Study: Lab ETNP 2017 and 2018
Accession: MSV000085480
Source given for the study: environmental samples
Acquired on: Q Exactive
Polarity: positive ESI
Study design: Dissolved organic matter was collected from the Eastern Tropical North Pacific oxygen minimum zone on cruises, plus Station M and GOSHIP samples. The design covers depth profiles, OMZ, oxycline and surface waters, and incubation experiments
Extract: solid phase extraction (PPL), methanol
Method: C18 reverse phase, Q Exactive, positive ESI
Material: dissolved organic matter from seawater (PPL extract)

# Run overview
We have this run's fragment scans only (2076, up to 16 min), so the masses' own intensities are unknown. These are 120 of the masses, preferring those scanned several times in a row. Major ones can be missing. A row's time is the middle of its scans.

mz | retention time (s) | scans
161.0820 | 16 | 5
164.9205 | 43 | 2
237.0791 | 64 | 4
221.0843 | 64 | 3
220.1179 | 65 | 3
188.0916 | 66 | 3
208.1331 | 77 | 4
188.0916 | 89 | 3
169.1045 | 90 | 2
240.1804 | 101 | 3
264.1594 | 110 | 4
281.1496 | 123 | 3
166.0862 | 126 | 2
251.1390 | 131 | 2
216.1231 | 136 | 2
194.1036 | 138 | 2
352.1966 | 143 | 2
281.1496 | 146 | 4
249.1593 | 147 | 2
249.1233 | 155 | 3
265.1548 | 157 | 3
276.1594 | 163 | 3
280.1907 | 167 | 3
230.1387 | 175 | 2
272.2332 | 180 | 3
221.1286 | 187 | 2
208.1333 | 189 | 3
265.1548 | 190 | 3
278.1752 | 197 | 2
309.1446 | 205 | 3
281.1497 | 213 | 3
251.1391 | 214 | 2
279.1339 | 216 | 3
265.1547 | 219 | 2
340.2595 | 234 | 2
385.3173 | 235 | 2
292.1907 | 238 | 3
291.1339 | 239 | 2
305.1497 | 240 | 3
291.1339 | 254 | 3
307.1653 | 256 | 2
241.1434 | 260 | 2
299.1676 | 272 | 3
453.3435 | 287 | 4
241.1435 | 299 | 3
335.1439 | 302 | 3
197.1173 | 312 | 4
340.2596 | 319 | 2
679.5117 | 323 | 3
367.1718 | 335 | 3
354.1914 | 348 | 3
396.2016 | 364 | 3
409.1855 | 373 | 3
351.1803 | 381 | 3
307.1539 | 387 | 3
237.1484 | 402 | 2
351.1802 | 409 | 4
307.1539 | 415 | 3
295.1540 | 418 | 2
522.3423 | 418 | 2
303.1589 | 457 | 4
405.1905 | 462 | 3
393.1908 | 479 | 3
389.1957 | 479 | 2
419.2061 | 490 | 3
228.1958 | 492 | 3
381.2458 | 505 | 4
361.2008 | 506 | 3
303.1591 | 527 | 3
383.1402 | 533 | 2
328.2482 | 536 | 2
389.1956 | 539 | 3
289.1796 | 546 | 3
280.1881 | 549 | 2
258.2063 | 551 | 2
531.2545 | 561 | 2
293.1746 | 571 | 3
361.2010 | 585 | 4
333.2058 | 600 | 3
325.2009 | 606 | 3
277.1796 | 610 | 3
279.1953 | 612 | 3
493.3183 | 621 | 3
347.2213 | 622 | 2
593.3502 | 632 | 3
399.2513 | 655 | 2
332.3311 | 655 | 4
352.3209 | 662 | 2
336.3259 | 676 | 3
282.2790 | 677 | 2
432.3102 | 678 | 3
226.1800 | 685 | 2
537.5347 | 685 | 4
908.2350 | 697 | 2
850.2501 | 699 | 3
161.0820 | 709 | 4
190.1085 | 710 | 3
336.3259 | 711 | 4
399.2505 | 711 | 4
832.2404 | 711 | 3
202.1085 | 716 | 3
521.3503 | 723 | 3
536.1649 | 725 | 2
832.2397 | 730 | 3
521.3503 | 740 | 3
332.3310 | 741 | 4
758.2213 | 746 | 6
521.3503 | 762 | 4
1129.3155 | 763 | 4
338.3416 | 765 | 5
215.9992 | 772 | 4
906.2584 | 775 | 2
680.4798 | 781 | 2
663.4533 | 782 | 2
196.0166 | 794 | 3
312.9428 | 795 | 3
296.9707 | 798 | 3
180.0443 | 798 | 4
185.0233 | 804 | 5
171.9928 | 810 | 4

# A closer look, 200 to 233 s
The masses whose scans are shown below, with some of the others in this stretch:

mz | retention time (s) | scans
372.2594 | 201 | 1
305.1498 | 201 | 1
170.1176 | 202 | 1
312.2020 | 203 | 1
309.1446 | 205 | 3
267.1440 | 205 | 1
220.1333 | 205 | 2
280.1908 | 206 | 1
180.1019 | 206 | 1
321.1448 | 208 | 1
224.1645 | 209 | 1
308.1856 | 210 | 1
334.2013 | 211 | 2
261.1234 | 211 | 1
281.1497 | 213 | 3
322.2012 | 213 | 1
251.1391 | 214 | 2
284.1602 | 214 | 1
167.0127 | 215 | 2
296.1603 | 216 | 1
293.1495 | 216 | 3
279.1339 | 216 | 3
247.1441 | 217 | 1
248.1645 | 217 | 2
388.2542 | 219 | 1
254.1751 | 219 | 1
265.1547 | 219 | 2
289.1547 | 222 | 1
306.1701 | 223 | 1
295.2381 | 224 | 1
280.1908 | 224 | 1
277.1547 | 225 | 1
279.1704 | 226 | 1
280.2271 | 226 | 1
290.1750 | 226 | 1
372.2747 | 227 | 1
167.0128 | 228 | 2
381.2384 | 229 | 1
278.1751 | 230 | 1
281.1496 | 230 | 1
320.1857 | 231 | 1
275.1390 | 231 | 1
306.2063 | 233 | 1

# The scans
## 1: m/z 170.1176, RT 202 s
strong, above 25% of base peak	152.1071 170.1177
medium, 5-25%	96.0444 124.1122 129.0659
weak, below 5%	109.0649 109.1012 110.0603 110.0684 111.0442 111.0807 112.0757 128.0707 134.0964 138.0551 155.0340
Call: Mass differences fit H2O to 152.1071, CH2O2 to 124.1122. Fragments: 152.1071 C9H14NO+, 128.0707 C6H10NO2+, 124.1122 C8H14N+, 112.0757 C6H10NO+, 110.0603 C6H8NO+, 96.0444 C5H6NO+. Likely formula C9H15NO2 ([M+H]+, ion C9H16NO2+).

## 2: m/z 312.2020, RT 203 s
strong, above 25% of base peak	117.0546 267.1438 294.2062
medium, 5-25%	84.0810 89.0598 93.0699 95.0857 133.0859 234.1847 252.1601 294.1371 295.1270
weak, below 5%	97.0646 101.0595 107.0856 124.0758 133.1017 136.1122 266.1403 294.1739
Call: Mass differences fit C2H7N to 267.1438. The ion is C13H30NO7+. This scan alone may not settle the call.

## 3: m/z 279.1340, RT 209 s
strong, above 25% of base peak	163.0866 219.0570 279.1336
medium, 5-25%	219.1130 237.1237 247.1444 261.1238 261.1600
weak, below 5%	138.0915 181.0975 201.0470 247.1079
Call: Mass differences fit H2O to 261.1238, C2H2O to 237.1237, C2H4O2 to 219.1130. The ion is C14H19N2O4+. Likely class: Nucleoside and nucleotide analogues. This scan alone may not settle the call.

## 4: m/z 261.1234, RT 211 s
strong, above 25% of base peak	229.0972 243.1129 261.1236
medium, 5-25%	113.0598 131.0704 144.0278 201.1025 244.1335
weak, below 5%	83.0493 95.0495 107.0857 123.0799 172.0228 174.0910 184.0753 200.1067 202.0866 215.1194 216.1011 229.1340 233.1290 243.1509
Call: Fragment formulas: 243.1129 C14H15N2O2+, 229.0972 C13H13N2O2+. The ion is C14H17N2O3+.

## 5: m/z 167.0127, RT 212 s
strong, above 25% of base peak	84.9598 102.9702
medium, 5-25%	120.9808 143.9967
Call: Reads as inorganic or metal-containing ion.

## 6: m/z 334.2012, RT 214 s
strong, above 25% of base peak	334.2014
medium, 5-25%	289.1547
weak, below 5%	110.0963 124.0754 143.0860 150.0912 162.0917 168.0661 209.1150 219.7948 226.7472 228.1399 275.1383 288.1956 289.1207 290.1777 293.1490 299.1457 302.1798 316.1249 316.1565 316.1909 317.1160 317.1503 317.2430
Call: Mass differences fit H2O to 316.1909, CH2O2 to 288.1956. Tentative composition C19H28NO4+. This scan alone may not settle the call.

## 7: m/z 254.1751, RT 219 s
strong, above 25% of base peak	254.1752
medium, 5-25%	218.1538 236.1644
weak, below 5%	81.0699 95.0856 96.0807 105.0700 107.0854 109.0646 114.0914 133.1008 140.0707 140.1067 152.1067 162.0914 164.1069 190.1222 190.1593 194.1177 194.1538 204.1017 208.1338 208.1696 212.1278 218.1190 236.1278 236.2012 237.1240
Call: Fragments: 236.1644 C14H22NO2+, 218.1538 C14H20NO+, 212.1278 C11H18NO3+, 194.1177 C11H16NO2+, 140.0707 C7H10NO2+, 114.0914 C6H12NO+. The ion is C14H24NO3+.

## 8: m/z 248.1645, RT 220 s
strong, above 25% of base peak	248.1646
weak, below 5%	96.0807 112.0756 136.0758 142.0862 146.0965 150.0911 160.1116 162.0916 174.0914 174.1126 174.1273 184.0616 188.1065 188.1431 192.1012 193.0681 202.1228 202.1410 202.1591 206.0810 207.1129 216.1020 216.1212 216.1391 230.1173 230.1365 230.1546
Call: Mass differences fit H2O to 230.1546, C2H6O to 202.1228, C4H8 to 192.1012, C2H4O2 to 188.1431. Fragments: 230.1546 C15H20NO+, 202.1228 C13H16NO+, 188.1065 C12H14NO+, 160.1116 C11H14N+. The ion is C15H22NO2+.

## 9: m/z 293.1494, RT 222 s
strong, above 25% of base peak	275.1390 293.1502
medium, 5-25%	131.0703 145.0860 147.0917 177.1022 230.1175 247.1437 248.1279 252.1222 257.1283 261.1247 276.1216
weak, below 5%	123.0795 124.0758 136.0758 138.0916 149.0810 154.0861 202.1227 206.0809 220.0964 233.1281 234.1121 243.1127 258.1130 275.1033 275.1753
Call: Fragment formulas: 275.1390 C15H19N2O3+, 131.0703 C6H11O3+. The ion is C15H21N2O4+.

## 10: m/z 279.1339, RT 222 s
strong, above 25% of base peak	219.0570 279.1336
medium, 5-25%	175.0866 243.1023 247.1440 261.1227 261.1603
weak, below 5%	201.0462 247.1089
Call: Tentative composition C14H19N2O4+. This scan alone may not settle the call.

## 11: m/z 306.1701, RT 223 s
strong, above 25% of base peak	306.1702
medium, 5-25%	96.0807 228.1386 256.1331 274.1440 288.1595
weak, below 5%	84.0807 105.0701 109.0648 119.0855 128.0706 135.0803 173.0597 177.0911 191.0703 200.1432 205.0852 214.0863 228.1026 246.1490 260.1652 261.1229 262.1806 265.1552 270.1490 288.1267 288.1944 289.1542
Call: Assigned ions: 288.1595 C17H22NO3+, 274.1440 C16H20NO3+, 260.1652 C16H22NO2+, 256.1331 C16H18NO2+, 228.1386 C15H18NO+, 96.0807 C6H10N+. Likely formula C17H23NO4 ([M+H]+, ion C17H24NO4+).

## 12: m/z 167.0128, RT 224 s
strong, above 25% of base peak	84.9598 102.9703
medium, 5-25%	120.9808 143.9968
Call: Reads as inorganic or metal-containing ion.

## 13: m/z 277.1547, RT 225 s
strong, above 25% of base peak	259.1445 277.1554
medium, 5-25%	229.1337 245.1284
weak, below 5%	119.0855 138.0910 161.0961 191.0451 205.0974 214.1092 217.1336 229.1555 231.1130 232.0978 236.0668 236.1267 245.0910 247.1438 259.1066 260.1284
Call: Assigned product ions: 259.1445 C15H19N2O2+, 245.1284 C14H17N2O2+, 229.1337 C14H17N2O+, 191.0451 C9H7N2O3+. The ion is C15H21N2O3+.

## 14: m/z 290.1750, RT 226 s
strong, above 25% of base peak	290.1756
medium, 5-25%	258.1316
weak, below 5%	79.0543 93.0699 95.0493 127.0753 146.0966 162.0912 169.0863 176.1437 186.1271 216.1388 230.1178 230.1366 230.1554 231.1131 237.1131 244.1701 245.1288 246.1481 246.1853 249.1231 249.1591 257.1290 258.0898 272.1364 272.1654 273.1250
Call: Mass differences fit H2O to 272.1654, CO2 to 246.1853. Tentative composition C17H24NO3+.

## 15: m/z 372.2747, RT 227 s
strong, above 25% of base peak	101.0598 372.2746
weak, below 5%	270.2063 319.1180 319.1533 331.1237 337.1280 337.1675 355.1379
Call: Fragments with one fitting formula: 101.0598 C5H9O2+. Candidate ion formulas, none certain: C20H38NO5+, score 0.49. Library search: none.

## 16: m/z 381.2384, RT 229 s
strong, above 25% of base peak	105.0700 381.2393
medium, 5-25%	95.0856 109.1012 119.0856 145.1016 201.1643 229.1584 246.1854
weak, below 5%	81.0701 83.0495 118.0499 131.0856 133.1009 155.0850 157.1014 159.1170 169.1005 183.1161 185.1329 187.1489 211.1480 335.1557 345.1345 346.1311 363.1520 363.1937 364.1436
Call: Tentative composition C20H33N2O5+. This scan alone may not settle the call.

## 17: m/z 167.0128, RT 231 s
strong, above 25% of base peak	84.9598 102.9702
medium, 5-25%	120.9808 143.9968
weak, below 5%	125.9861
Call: Reads as inorganic or metal-containing ion.

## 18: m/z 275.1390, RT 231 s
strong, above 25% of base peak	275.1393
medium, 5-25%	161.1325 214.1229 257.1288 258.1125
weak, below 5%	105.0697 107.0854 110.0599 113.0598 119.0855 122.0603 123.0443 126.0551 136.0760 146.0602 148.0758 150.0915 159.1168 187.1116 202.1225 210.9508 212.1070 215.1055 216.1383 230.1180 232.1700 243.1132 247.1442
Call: The ion is C15H19N2O3+.

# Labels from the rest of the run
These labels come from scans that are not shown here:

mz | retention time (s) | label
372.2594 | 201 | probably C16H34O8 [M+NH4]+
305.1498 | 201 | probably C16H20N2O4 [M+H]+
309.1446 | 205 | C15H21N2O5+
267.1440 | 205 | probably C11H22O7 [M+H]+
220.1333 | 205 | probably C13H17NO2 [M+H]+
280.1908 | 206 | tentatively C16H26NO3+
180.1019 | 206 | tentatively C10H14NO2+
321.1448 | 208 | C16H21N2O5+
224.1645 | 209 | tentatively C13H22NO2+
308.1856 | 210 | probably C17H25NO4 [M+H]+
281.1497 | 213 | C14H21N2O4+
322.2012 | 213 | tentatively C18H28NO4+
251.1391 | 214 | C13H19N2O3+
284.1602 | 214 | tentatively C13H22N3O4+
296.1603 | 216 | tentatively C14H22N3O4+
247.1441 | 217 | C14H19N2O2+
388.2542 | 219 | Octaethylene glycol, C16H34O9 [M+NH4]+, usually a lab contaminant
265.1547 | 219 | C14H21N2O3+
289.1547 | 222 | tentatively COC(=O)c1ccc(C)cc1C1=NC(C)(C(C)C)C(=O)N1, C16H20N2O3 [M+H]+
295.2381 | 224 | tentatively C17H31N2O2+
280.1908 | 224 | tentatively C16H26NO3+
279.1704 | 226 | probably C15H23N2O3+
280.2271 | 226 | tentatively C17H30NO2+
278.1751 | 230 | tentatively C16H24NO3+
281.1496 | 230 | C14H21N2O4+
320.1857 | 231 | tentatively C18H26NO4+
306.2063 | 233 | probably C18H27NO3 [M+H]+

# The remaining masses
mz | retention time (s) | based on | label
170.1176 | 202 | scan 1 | probably C9H15NO2 [M+H]+
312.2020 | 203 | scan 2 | probably C13H30NO7+
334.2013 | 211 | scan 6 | tentatively C19H28NO4+
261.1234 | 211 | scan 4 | C14H17N2O3+
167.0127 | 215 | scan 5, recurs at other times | probably an inorganic or metal-containing ion (perhaps background, or a peak's tail)
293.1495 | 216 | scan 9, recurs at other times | C15H21N2O4+ (perhaps background, or a peak's tail)
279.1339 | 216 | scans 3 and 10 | probably C14H19N2O4+
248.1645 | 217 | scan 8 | C15H22NO2+
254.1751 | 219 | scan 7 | C14H24NO3+
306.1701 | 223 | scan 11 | probably C17H23NO4 [M+H]+
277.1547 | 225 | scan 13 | C15H21N2O3+
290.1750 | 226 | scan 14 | tentatively C17H24NO3+
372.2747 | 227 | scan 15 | not assigned
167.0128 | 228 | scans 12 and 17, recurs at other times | probably an inorganic or metal-containing ion (perhaps background, or a peak's tail)
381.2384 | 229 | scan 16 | tentatively C20H33N2O5+
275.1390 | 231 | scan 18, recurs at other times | C15H19N2O3+ (perhaps background, or a peak's tail)